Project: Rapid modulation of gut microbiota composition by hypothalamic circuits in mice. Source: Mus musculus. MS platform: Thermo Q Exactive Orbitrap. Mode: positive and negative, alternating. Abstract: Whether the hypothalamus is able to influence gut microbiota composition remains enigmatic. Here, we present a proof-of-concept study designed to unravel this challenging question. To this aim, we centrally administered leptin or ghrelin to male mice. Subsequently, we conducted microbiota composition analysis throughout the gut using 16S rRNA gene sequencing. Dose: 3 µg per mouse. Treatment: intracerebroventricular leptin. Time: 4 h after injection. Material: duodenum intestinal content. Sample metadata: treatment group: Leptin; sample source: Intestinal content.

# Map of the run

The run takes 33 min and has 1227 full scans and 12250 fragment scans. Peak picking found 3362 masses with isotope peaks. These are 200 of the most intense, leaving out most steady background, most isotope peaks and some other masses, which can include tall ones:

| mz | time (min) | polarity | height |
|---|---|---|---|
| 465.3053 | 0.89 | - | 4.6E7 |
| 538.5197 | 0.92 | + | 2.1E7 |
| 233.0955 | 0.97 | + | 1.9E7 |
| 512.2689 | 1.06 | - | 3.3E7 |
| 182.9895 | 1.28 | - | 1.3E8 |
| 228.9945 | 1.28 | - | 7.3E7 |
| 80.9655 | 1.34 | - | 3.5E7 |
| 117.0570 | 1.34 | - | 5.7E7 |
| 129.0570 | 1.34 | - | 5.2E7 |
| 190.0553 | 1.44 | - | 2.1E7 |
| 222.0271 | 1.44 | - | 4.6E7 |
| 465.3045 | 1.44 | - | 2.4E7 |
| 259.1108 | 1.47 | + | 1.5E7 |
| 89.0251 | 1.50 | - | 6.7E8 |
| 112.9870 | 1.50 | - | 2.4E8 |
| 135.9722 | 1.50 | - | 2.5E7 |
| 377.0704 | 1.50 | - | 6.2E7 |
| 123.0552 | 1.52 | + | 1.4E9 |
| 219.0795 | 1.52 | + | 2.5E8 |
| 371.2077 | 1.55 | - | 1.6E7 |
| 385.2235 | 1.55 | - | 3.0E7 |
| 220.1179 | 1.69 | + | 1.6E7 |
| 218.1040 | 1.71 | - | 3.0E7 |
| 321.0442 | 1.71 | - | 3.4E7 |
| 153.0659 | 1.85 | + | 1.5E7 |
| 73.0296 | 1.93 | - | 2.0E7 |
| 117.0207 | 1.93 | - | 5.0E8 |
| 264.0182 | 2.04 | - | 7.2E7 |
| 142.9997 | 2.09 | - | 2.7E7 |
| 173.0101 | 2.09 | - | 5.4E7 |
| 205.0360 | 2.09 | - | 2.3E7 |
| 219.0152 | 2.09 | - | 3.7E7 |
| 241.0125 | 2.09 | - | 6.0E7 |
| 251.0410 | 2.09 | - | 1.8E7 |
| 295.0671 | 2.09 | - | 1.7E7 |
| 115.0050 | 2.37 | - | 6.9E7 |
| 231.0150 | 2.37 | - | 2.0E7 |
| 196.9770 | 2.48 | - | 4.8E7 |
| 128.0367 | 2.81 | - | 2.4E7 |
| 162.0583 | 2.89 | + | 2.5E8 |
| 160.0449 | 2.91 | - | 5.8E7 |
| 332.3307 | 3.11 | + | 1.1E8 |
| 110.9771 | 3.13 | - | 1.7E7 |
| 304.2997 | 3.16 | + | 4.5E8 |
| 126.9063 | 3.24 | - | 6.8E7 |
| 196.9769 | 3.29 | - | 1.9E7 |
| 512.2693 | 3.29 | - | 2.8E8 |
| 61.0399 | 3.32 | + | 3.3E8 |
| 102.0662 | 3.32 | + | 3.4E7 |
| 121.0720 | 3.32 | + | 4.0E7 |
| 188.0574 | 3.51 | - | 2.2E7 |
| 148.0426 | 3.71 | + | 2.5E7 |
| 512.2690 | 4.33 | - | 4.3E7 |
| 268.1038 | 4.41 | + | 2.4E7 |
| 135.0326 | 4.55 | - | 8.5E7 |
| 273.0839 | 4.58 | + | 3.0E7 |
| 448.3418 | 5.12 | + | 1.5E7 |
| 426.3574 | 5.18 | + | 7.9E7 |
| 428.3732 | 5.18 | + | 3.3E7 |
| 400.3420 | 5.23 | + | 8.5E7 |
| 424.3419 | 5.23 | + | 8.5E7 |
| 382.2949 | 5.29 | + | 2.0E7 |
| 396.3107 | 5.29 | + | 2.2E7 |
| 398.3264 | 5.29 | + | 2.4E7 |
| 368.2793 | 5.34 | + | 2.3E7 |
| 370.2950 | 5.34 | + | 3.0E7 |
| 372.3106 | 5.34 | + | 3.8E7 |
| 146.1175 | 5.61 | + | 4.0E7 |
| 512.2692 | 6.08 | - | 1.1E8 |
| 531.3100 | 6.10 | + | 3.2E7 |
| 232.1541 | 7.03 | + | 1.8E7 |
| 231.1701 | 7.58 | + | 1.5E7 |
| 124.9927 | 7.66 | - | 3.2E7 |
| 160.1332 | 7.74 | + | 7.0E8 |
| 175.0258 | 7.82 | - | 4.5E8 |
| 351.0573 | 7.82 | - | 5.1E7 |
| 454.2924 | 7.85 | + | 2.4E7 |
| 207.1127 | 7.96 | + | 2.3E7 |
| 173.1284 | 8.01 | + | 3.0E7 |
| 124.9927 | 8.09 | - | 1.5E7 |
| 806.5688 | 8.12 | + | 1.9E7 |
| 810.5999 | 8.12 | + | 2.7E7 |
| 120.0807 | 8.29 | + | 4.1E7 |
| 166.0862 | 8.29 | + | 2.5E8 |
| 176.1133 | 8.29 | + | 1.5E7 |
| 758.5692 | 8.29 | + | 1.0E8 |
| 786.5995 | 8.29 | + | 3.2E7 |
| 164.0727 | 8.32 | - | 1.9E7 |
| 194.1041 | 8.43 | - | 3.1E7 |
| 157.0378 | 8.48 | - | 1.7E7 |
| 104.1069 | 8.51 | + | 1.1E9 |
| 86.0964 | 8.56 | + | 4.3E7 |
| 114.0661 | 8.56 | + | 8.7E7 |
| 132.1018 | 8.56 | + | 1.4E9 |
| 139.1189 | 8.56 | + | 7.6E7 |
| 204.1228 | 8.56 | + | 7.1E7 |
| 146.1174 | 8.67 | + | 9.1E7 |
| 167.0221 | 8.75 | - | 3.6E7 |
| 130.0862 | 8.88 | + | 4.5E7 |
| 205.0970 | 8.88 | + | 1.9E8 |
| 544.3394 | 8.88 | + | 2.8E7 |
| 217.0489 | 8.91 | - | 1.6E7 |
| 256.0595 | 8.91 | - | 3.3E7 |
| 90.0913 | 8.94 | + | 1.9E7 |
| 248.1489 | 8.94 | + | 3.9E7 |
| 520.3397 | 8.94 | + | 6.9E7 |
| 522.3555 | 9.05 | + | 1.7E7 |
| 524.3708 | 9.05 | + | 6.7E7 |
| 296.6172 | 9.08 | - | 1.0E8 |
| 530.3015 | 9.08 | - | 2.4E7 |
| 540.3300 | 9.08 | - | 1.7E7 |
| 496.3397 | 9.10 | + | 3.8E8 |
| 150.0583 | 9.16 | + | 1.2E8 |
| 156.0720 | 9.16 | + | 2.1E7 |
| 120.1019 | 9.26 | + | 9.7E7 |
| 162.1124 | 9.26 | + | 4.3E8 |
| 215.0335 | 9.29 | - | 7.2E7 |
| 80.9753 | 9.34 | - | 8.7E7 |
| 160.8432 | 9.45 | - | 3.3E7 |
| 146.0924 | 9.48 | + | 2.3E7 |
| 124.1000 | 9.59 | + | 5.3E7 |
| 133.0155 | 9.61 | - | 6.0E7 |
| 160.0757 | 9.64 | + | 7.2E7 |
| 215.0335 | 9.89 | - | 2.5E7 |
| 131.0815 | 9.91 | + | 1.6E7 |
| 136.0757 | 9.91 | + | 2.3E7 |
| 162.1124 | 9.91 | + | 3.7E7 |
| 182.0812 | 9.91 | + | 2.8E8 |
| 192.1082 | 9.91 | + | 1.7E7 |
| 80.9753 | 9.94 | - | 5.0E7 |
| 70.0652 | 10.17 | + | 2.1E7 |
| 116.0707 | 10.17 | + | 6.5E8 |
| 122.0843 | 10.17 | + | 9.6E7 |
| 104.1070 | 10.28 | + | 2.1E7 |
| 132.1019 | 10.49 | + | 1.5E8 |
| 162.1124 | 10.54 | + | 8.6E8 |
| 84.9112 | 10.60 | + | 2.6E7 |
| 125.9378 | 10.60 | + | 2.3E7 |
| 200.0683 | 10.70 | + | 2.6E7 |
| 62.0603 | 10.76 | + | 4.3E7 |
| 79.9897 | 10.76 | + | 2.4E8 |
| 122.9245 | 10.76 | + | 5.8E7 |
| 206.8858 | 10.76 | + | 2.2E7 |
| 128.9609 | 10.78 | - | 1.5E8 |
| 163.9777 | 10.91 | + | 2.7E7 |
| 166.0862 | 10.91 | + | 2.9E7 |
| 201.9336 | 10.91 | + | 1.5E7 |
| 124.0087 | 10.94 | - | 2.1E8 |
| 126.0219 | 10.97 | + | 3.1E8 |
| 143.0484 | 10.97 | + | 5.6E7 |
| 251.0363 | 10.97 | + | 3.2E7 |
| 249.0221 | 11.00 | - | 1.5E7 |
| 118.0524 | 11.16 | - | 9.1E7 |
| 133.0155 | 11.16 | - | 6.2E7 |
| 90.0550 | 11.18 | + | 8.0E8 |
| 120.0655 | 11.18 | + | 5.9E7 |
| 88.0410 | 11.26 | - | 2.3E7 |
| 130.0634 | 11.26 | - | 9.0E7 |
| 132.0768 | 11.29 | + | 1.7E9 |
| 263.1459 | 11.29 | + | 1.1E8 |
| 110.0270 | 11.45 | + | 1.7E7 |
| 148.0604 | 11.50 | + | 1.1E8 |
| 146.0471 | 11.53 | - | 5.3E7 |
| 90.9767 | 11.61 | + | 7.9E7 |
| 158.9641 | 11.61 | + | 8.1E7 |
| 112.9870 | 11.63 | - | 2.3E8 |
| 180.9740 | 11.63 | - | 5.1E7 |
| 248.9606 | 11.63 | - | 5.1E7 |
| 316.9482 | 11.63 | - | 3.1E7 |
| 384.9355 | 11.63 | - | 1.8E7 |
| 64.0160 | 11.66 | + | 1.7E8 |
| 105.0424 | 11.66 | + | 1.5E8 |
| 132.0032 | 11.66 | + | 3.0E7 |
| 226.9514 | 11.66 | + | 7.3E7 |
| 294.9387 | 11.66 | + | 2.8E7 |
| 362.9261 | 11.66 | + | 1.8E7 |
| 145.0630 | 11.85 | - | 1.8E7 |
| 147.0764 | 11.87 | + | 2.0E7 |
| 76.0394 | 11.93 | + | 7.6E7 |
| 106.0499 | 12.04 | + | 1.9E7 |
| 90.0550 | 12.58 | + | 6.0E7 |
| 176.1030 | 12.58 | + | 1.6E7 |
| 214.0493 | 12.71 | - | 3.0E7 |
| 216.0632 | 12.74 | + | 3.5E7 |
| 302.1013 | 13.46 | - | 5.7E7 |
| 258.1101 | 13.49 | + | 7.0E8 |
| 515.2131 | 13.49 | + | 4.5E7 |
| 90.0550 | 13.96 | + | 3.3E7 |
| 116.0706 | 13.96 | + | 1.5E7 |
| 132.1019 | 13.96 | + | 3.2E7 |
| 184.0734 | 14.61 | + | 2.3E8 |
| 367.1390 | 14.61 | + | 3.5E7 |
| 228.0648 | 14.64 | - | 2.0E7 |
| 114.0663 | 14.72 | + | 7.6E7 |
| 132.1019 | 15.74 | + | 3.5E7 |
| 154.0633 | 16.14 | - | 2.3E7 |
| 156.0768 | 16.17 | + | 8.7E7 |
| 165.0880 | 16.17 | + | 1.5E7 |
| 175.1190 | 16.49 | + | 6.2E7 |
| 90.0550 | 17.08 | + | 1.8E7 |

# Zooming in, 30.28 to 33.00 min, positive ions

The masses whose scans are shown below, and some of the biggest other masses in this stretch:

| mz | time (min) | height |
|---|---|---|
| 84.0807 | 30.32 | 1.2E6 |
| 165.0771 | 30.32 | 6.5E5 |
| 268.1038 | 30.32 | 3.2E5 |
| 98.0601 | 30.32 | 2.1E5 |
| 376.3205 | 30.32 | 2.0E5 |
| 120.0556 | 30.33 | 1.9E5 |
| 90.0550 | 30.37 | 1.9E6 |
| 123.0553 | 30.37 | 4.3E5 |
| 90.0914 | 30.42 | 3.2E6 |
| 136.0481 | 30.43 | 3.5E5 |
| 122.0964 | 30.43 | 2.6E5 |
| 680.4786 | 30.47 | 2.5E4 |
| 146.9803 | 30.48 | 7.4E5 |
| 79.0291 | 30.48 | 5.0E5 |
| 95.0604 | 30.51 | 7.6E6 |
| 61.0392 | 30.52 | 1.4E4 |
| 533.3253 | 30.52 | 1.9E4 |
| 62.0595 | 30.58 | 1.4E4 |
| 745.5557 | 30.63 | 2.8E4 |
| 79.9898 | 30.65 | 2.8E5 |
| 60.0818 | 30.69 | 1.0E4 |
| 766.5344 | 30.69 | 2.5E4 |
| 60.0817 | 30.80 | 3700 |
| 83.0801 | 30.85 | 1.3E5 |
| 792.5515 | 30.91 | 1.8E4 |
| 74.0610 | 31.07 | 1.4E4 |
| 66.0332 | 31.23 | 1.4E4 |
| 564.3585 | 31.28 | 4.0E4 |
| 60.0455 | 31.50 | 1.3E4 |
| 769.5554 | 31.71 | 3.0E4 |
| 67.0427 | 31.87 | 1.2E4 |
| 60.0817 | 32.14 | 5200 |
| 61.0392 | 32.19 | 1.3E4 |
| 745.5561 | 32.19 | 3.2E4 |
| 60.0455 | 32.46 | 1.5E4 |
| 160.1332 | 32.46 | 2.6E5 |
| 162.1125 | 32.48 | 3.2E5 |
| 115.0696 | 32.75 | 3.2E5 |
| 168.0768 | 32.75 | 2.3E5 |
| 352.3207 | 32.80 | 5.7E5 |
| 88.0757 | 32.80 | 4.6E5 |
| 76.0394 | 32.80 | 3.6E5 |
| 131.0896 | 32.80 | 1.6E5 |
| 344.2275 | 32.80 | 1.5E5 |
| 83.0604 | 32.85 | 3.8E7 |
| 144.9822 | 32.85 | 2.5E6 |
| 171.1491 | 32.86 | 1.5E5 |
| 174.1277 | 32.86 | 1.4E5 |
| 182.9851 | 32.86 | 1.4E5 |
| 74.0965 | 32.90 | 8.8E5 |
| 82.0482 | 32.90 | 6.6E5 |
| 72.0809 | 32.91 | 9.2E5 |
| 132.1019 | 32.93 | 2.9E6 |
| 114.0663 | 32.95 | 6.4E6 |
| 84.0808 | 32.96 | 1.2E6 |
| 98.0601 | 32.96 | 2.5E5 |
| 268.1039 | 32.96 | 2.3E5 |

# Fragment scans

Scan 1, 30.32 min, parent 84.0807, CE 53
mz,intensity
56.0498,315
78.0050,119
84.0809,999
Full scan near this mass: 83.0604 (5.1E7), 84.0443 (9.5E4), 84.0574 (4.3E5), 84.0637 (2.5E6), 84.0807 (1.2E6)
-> Ion formula C5H10N+; adduct and structure open. A better scan would help confirm this. The spectrum may be mixed.
Peaks:
- 56.0498 C3H6N+ (C2H4 lost)
- 84.0809 precursor
Ranked candidates for C5H11NO [M+H-H2O]+:
- N-Butylformamide, CCCCNC=O: 25%
- Isovaleramide, CC(C)CC(N)=O: 9%
- N-Isobutylformamide, CC(C)CNC=O: 6%
- N-propylacetamide, CCCNC(C)=O: 4%
- Pentanamide, CCCCC(N)=O: 4%
- other: 52%

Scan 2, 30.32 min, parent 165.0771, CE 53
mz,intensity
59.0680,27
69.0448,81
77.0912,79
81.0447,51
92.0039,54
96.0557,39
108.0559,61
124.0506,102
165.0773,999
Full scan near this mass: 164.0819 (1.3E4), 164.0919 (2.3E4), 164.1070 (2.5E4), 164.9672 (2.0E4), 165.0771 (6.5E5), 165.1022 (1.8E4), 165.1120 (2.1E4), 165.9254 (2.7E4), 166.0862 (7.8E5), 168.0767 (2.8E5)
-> Best ion formula, uncertain: C7H9N4O+.
Peaks:
- 69.0448 C3H5N2+ (C4H4N2O lost)
- 81.0447 C4H5N2+ (C3H4N2O lost)
- 96.0557 C4H6N3+ (C3H3NO lost)
- 108.0559 C5H6N3+ (C2H3NO lost)
- 124.0506 C5H6N3O+ (C2H3N lost)
- 165.0773 precursor

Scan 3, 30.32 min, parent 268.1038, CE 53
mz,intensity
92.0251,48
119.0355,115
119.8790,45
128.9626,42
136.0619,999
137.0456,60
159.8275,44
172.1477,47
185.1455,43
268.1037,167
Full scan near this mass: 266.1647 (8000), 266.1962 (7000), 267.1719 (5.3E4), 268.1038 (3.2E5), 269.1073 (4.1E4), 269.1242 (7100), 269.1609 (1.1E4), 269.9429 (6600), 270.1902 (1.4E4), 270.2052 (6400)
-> [M+H]+ of C10H13N5O4, probably Adenosine, Nc1ncnc2c1ncn2C1OC(CO)C(O)C1O.
Peaks:
- 92.0251 C4H2N3+
- 119.0355 C5H3N4+
- 136.0619 C5H6N5+ protonated adenine
- 137.0456 C5H5N4O+
- 268.1037 precursor
Ranked candidates for C10H13N5O4 [M+H]+:
- Adenosine, Nc1ncnc2c1ncn2C1OC(CO)C(O)C1O: 82%
- other: 18%

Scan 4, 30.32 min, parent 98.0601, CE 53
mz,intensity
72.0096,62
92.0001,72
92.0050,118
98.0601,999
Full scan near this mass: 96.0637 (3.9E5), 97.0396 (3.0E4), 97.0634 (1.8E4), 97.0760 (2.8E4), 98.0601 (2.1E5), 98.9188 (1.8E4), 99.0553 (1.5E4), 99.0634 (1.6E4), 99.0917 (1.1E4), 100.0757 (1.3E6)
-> Best ion formula, uncertain: C5H8NO+. A better scan would help confirm this.

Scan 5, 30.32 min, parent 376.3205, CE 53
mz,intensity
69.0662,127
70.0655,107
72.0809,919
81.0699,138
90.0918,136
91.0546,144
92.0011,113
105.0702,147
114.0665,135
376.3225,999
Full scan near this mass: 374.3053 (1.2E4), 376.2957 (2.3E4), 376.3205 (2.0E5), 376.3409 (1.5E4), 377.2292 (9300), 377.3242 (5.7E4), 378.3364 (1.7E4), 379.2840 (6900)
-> [M+H]+ of C24H41NO2; a weak lead is CCCCCC=CCC=CCC=CCC=CCCCC(=O)OCCN(C)C or something close to it.
Peaks:
- 70.0655 C4H8N+
- 72.0809 C4H10N+
- 81.0699 C6H9+
- 90.0918 C4H12NO+
- 91.0546 C7H7+
- 105.0702 C8H9+
- 376.3225 precursor
Ranked candidates for C24H41NO2 [M+H]+:
- CCCCCC=CCC=CCC=CCC=CCCCC(=O)OCCN(C)C: 30%
- CCCCCCC#CC1CCCC1CC=CCCCC(=O)OCCN(C)C: 7%
- N-(4-hydroxybutyl)icosa-5,8,11,14-tetraenamide, CCCCCC=CCC=CCC=CCC=CCCCC(=O)NCCCCO: 5%
- other: 58%

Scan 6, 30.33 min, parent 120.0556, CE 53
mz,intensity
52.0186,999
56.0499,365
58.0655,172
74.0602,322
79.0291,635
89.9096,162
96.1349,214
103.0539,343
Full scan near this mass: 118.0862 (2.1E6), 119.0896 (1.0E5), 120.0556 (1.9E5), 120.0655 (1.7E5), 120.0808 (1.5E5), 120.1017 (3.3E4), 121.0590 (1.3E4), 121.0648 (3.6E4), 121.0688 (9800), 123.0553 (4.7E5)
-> Ion formula C6H6N3+; adduct and structure open. A better scan would help confirm this. The spectrum may be mixed.
Peaks:
- 52.0186 C3H2N+ (C3H4N2 lost)
- 79.0291 C4H3N2+ (C2H3N lost)

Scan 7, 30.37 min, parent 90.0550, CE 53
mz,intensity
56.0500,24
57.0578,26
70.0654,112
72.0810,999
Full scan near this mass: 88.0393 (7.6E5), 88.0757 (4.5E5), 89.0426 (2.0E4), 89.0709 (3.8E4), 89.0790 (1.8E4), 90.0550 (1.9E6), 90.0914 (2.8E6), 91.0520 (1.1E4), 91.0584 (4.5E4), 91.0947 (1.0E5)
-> Ion formula C3H8NO2+; adduct and structure open. Some main peaks are unassigned, so the spectrum may be mixed. The spectrum may be mixed.

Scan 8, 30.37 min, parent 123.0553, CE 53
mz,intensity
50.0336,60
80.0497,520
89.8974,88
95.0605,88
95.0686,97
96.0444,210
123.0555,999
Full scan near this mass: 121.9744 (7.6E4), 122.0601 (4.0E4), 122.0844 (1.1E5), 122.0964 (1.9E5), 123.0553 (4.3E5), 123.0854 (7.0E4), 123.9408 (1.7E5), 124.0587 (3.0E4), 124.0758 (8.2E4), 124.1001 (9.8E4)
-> Tentatively Nicotinamide, NC(=O)c1cccnc1 (C6H6N2O, [M+H]+).
Peaks:
- 80.0497 C5H6N+ (HNCO lost)
- 95.0605 C5H7N2+ (CO lost)
- 96.0444 C5H6NO+ (HCN lost)
- 123.0555 precursor
Ranked candidates for C6H6N2O [M+H]+:
- Nicotinamide, NC(=O)c1cccnc1: 69%
- Isonicotinamide, NC(=O)c1ccncc1: 4%
- other: 27%

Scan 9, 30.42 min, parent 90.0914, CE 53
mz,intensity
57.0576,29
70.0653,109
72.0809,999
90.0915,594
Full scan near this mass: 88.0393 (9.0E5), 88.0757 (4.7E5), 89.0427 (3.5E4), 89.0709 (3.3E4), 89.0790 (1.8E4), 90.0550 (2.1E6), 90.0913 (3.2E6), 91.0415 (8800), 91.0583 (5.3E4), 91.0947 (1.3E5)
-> [M+H]+ of C4H11NO, probably Dimethylethanolamine, CN(C)CCO. Likely class: Organonitrogen compounds.
Peaks:
- 72.0809 C4H10N+ (H2O lost)
- 90.0915 precursor
Ranked candidates for C4H11NO [M+H]+:
- Dimethylethanolamine, CN(C)CCO: 77%
- other: 23%

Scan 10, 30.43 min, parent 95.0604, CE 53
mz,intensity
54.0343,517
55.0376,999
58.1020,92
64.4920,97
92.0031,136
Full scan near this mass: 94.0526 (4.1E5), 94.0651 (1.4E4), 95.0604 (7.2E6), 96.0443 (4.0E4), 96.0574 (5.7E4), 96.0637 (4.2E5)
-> Ion formula C5H7N2+; adduct and structure open. Some main peaks are unassigned, so the spectrum may be mixed.

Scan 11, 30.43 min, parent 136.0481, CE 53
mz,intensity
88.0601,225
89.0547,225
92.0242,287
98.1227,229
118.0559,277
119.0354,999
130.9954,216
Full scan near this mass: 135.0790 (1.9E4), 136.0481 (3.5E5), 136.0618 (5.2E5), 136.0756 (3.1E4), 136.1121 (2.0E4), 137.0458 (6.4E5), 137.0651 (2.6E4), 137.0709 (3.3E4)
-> Ion formula C4H7N3NaO+; adduct and structure open. This ion alone may not settle the call. The spectrum may be mixed.

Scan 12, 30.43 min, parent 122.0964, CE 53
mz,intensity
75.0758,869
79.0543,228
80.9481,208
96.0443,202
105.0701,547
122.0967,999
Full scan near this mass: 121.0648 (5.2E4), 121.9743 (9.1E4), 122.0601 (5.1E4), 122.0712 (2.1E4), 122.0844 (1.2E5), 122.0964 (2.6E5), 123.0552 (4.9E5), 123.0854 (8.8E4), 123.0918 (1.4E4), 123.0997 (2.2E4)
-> Ion formula C8H12N+; adduct and structure open. The spectrum may be mixed.

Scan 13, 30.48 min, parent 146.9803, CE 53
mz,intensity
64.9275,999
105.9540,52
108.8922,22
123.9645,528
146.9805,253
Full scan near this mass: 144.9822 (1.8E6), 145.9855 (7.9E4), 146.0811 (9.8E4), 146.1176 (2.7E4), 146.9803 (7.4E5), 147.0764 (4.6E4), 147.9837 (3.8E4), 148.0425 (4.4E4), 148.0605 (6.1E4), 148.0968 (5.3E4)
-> Likely inorganic or metal-containing ion.

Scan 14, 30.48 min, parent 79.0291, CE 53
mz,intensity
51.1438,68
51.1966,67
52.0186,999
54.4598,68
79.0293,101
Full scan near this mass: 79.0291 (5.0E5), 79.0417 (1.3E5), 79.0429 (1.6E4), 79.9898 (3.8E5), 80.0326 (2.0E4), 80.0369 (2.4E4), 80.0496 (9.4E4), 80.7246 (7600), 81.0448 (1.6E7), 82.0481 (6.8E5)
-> Ion C4H3N2+, likely [M+H]+ of C4H2N2; structure open. A better scan would help confirm this.
Peaks:
- 52.0186 C3H2N+ (HCN lost)
- 79.0293 precursor

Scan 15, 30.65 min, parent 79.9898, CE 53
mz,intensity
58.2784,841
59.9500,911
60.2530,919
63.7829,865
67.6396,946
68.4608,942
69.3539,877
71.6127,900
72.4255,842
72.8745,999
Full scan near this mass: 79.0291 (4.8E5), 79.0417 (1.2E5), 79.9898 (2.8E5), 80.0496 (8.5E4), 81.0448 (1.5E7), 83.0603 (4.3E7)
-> Likely inorganic or metal-containing ion.

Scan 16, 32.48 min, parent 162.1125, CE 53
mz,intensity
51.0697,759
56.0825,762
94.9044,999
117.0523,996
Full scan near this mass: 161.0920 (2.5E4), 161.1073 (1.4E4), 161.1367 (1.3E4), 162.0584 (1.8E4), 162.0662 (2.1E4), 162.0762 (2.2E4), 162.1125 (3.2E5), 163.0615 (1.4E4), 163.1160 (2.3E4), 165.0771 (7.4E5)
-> Best ion formula, uncertain: C7H16NO3+. Some main peaks are unassigned, so the spectrum may be mixed.

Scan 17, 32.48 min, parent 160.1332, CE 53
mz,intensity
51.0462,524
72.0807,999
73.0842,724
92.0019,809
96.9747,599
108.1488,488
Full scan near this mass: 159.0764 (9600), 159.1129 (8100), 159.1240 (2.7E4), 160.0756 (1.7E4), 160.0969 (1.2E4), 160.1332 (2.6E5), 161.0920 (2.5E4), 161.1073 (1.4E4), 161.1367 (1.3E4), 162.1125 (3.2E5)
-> Best ion formula, uncertain: C8H18NO2+. Some main peaks are unassigned, so the spectrum may be mixed.

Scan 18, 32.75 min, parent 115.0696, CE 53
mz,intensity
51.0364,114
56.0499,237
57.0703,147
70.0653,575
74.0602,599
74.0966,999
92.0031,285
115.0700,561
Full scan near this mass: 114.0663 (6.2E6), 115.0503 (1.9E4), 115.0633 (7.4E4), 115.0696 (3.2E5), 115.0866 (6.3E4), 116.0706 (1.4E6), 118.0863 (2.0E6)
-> Best ion formula, uncertain: C4H8N3O+. What was isolated is the M+1 isotope of that ion.

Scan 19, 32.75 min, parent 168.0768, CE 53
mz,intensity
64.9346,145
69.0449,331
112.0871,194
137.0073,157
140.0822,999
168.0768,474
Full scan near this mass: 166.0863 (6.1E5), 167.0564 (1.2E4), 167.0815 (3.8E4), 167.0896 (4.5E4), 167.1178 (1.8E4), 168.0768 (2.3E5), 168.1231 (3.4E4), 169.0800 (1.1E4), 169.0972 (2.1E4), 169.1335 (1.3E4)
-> Ion C7H10N3O2+, likely [M+H]+ of C7H9N3O2; structure open.
Peaks:
- 69.0449 C3H5N2+ (C4H5NO2 lost)
- 112.0871 C5H10N3+ (C2O2 lost)
- 140.0822 C6H10N3O+ (CO lost)
- 168.0768 precursor
Ranked candidates for C7H9N3O2 [M+H]+:
- (2,4,6-triaminophenyl) formate, Nc1cc(N)c(OC=O)c(N)c1: 7%
- 6-amino-3-methyl-1,5-dihydropyrrolo[2,3-b][1,4]oxazin-2-one, CC1Oc2[nH]c(N)cc2NC1=O: 4%
- other: 89%

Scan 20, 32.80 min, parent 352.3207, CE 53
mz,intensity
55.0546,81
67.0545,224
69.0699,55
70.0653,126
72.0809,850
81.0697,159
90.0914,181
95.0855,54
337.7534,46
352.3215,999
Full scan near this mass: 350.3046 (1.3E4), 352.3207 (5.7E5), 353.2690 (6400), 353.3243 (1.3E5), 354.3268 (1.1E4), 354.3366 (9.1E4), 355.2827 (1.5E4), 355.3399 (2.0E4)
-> [M+H]+ of C22H41NO2; a weak lead is 2-(dimethylamino)ethyl (9Z,12Z)-octadeca-9,12-dienoate, CCCCCC=CCC=CCCCCCCCC(=O)OCCN(C)C or something close to it.
Peaks:
- 55.0546 C4H7+
- 67.0545 C5H7+
- 69.0699 C5H9+
- 70.0653 C4H8N+
- 72.0809 C4H10N+
- 81.0697 C6H9+
- 90.0914 C4H12NO+
- 95.0855 C7H11+
- 352.3215 precursor

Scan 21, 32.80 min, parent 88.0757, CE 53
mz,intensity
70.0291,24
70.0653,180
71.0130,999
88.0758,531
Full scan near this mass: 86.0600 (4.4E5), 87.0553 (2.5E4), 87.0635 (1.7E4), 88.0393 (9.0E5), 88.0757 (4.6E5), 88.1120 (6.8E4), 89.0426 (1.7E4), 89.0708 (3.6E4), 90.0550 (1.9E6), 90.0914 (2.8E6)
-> Ion C4H10NO+, likely [M+H]+ of C4H9NO; structure open. Some main peaks are unassigned, so the spectrum may be mixed. The spectrum may be mixed.

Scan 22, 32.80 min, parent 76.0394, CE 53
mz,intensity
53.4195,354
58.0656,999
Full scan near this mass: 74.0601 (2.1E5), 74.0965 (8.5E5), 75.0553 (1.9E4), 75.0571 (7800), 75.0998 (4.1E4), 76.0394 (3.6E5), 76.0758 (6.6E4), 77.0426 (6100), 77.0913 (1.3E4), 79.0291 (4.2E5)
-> Best ion formula, uncertain: C2H6NO2+. A better scan would help confirm this. Some main peaks are unassigned, so the spectrum may be mixed.

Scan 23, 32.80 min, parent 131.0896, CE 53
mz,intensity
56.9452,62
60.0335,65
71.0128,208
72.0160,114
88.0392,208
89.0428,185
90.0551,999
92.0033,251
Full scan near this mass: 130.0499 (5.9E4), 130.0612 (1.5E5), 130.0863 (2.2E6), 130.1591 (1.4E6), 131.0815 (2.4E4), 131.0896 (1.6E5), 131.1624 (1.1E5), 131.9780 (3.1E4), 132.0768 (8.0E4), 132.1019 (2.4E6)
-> Ion C6H12NO2+, likely [M+H]+ of C6H11NO2; structure open. What was isolated is the M+1 isotope of that ion.

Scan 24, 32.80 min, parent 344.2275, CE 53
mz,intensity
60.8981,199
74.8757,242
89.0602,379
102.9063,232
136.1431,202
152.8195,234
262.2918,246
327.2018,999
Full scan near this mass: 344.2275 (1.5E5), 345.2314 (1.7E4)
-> [M+NH4]+ of C14H30O8, probably heptaethylene glycol, OCCOCCOCCOCCOCCOCCOCCO. A better scan would help confirm this.
Peaks:
- 89.0602 C4H9O2+
- 327.2018 C14H31O8+ (NH3 lost)
Ranked candidates for C14H30O8 [M+NH4]+:
- heptaethylene glycol, OCCOCCOCCOCCOCCOCCOCCO: 88%
- other: 12%

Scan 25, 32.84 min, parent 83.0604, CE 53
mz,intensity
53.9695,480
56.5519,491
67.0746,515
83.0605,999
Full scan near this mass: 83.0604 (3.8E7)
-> Ion formula C4H7N2+; adduct and structure open. A better scan would help confirm this.

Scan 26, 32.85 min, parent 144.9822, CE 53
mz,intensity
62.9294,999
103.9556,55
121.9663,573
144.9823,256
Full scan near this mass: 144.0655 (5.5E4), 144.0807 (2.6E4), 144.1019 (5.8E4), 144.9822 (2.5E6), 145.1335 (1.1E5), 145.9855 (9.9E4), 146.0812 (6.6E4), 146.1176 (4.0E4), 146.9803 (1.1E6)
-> Likely inorganic or metal-containing ion.

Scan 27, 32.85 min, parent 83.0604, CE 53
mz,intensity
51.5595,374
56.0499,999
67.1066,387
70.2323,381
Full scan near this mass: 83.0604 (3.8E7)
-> Ion formula C4H7N2+; adduct and structure open. A better scan would help confirm this. Some main peaks are unassigned, so the spectrum may be mixed.

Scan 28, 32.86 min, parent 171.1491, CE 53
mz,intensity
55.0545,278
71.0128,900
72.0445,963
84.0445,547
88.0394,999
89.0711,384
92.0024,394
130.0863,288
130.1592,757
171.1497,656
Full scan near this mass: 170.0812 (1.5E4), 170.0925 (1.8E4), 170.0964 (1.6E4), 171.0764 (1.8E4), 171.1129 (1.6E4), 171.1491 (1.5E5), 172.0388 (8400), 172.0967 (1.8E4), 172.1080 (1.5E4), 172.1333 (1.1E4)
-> Ion formula C9H19N2O+; adduct and structure open. A better scan would help confirm this. Some main peaks are unassigned, so the spectrum may be mixed.

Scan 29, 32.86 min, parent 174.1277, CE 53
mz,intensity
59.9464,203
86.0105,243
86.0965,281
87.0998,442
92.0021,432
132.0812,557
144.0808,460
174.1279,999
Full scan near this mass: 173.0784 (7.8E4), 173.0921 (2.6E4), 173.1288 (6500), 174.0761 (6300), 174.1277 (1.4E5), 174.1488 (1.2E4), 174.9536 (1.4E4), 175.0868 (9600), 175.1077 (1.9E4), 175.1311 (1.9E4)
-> Best ion formula, uncertain: C12H16N+.

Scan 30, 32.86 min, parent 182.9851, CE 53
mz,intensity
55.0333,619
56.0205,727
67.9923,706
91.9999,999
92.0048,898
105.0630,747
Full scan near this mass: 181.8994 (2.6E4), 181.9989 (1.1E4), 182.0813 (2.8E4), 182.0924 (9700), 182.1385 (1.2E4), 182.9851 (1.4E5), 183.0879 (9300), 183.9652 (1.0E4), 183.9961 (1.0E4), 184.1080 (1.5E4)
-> Likely inorganic or metal-containing ion. A better scan would help confirm this.

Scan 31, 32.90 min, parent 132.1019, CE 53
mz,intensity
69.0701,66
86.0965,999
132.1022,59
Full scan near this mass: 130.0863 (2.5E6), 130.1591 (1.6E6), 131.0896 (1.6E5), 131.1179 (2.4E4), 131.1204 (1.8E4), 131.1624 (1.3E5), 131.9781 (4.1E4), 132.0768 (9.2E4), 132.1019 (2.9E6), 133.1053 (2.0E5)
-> [M+H]+ of C6H13NO2; a weak lead is Isoleucine, CCC(C)C(N)C(=O)O or something close to it.
Peaks:
- 69.0701 C5H9+ (CH5NO2 lost)
- 86.0965 C5H12N+ (CH2O2 lost)
- 132.1022 precursor
Ranked candidates for C6H13NO2 [M+H]+:
- Isoleucine, CCC(C)C(N)C(=O)O: 26%
- Leucine, CC(C)CC(N)C(=O)O: 9%
- Norleucine, CCCCC(N)C(=O)O: 3%
- other: 62%

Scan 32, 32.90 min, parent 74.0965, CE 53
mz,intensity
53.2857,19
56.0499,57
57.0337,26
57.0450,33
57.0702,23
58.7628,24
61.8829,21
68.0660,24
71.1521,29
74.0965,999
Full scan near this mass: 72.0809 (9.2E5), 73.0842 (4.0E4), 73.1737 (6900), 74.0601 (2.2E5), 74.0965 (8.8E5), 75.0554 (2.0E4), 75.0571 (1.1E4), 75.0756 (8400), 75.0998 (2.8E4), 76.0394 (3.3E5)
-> Ion formula C4H12N+; adduct and structure open.

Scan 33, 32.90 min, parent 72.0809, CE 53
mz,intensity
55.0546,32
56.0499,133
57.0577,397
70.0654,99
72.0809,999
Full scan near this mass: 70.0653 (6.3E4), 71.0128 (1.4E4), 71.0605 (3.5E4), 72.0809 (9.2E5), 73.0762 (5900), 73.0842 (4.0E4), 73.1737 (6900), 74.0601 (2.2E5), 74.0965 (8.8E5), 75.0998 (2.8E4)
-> Ion formula C4H10N+; adduct and structure open.
Peaks:
- 55.0546 C4H7+ (NH3 lost)
- 56.0499 C3H6N+ (CH4 lost)
- 72.0809 precursor

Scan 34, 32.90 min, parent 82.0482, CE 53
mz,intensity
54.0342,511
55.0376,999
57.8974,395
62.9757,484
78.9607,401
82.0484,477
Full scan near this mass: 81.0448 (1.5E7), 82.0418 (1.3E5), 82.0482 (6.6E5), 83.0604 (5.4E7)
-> Ion formula C4H5N2+; adduct and structure open. What was isolated is the M+1 isotope of that ion.

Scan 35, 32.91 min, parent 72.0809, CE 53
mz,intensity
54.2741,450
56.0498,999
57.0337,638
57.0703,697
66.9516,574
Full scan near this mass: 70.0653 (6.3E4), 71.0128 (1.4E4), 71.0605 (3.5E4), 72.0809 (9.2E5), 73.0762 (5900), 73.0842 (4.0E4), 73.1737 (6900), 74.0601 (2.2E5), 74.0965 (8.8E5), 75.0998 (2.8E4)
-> Best ion formula, uncertain: C4H10N+.

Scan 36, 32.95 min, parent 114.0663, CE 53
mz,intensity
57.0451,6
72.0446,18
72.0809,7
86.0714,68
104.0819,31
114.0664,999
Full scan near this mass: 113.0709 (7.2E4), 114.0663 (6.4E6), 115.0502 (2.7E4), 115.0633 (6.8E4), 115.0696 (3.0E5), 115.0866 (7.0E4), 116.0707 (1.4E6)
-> [M+H]+ of C4H7N3O, probably Creatinine, CN1CC(=O)NC1=N.
Peaks:
- 57.0451 C2H5N2+ (C2H3NO lost)
- 72.0446 C3H6NO+ (CH2N2 lost)
- 86.0714 C3H8N3+ (CO lost)
- 114.0664 precursor
Ranked candidates:
- Creatinine, CN1CC(=O)NC1=N as [M+H]+: 71%
- Creatine, CN(CC(=O)O)C(=N)N as [M+H-H2O]+: 5%
- other: 24%

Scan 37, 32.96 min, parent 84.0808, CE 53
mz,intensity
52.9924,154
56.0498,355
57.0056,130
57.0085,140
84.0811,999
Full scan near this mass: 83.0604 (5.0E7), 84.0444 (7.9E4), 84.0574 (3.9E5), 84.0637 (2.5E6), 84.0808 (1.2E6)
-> Ion C5H10N+, likely [M+H]+ of C5H9N; structure open. The spectrum may be mixed.

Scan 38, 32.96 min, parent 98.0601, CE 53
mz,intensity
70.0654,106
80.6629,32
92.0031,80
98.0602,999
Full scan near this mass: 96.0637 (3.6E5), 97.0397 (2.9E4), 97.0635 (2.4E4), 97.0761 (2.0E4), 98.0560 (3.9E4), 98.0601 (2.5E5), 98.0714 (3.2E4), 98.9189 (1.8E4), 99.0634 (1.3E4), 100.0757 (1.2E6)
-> Best ion formula, uncertain: C5H8NO+. A better scan would help confirm this.

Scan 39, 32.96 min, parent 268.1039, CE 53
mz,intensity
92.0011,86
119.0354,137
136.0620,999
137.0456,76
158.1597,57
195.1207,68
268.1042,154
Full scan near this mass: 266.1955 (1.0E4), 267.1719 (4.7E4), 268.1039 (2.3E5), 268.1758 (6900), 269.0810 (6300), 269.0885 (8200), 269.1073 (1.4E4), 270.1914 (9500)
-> [M+H]+ of C10H13N5O4, probably Adenosine, Nc1ncnc2c1ncn2C1OC(CO)C(O)C1O.
Peaks:
- 119.0354 C5H3N4+
- 136.0620 C5H6N5+ protonated adenine
- 137.0456 C5H5N4O+
- 268.1042 precursor
Ranked candidates for C10H13N5O4 [M+H]+:
- Adenosine, Nc1ncnc2c1ncn2C1OC(CO)C(O)C1O: 83%
- other: 17%

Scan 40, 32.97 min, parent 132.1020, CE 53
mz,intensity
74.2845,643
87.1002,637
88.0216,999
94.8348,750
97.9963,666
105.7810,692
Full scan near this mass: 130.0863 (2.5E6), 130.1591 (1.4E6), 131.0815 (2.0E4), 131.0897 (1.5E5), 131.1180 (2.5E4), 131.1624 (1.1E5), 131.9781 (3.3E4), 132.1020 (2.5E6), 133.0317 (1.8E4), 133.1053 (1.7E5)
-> Ion formula C6H14NO2+; adduct and structure open. Some main peaks are unassigned, so the spectrum may be mixed.

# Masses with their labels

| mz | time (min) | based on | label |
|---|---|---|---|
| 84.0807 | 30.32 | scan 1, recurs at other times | probably C5H10N+ (the spectrum may be mixed) (perhaps background, or a peak's tail) |
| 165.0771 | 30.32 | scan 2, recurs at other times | tentatively C7H9N4O+ (perhaps background, or a peak's tail) |
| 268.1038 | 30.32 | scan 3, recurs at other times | likely Adenosine, C10H13N5O4 [M+H]+ (perhaps background, or a peak's tail) |
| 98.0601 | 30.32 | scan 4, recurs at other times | tentatively C5H8NO+ (perhaps background, or a peak's tail) |
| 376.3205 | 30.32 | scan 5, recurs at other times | tentatively CCCCCC=CCC=CCC=CCC=CCCCC(=O)OCCN(C)C or an isomer, C24H41NO2 [M+H]+ (perhaps background, or a peak's tail) |
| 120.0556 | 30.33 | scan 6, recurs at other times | probably C6H6N3+ (the spectrum may be mixed) (perhaps background, or a peak's tail) |
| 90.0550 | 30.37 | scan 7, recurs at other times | probably C3H8NO2+ (the spectrum may be mixed) (perhaps background, or a peak's tail) |
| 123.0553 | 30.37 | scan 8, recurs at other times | tentatively Nicotinamide, C6H6N2O [M+H]+ (perhaps background, or a peak's tail) |
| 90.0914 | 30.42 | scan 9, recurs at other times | likely Dimethylethanolamine, C4H11NO [M+H]+ (perhaps background, or a peak's tail) |
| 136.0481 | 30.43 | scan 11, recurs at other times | probably C4H7N3NaO+ (the spectrum may be mixed) (perhaps background, or a peak's tail) |
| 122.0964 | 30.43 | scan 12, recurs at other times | probably C8H12N+ (the spectrum may be mixed) (perhaps background, or a peak's tail) |
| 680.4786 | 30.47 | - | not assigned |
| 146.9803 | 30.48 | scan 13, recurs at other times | probably an inorganic or metal-containing ion (perhaps background, or a peak's tail) |
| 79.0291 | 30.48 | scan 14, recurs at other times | probably C4H2N2 [M+H]+ (perhaps background, or a peak's tail) |
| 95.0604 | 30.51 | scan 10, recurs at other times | probably C5H7N2+ (the spectrum may be mixed) (perhaps background, or a peak's tail) |
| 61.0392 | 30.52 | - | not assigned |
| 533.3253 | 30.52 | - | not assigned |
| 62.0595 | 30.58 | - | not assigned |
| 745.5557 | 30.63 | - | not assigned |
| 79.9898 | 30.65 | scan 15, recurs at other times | probably an inorganic or metal-containing ion (perhaps background, or a peak's tail) |
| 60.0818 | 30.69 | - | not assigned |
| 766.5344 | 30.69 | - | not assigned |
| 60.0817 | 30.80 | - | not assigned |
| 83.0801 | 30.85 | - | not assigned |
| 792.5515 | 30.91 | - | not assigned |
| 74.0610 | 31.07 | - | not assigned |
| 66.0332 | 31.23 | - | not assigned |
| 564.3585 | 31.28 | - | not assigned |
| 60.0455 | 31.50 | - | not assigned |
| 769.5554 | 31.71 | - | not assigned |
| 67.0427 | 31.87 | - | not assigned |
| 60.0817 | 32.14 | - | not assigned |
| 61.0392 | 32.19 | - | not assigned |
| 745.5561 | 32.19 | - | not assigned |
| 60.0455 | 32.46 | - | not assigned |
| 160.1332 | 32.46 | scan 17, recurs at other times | tentatively C8H18NO2+ (the spectrum may be mixed) (perhaps background, or a peak's tail) |
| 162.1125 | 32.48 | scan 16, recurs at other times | tentatively C7H16NO3+ (the spectrum may be mixed) (perhaps background, or a peak's tail) |
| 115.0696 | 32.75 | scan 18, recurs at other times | perhaps an isotope peak of C4H8N3O+ (perhaps background, or a peak's tail) |
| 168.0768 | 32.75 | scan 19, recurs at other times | probably C7H9N3O2 [M+H]+ (perhaps background, or a peak's tail) |
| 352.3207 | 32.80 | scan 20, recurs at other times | tentatively 2-(dimethylamino)ethyl (9Z,12Z)-octadeca-9,12-dienoate or an isomer, C22H41NO2 [M+H]+ (perhaps background, or a peak's tail) |
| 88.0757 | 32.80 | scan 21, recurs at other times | probably C4H9NO [M+H]+ (the spectrum may be mixed) (perhaps background, or a peak's tail) |
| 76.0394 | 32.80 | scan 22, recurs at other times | tentatively C2H6NO2+ (the spectrum may be mixed) (perhaps background, or a peak's tail) |
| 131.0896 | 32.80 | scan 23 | perhaps an isotope peak of C6H12NO2+ |
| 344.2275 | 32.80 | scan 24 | likely heptaethylene glycol, C14H30O8 [M+NH4]+, usually a lab contaminant |
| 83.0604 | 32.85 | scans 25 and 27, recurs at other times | probably C4H7N2+ (perhaps background, or a peak's tail) |
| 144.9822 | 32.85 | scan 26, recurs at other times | probably an inorganic or metal-containing ion (perhaps background, or a peak's tail) |
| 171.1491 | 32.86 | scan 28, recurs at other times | probably C9H19N2O+ (the spectrum may be mixed) (perhaps background, or a peak's tail) |
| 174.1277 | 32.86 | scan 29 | tentatively C12H16N+ |
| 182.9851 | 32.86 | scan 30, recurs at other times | probably an inorganic or metal-containing ion (perhaps background, or a peak's tail) |
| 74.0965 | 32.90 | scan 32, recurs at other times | probably C4H12N+ (perhaps background, or a peak's tail) |
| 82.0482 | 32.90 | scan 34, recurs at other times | perhaps an isotope peak of C4H5N2+ (perhaps background, or a peak's tail) |
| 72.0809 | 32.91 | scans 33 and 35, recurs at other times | C4H10N+ (perhaps background, or a peak's tail) |
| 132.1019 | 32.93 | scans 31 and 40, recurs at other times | tentatively Isoleucine or an isomer, C6H13NO2 [M+H]+ (perhaps background, or a peak's tail) |
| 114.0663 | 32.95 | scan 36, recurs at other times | likely Creatinine, C4H7N3O [M+H]+ (perhaps background, or a peak's tail) |
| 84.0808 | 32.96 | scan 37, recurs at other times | probably C5H9N [M+H]+ (the spectrum may be mixed) (perhaps background, or a peak's tail) |
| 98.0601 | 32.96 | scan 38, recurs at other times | tentatively C5H8NO+ (perhaps background, or a peak's tail) |
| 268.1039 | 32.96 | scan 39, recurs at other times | likely Adenosine, C10H13N5O4 [M+H]+ (perhaps background, or a peak's tail) |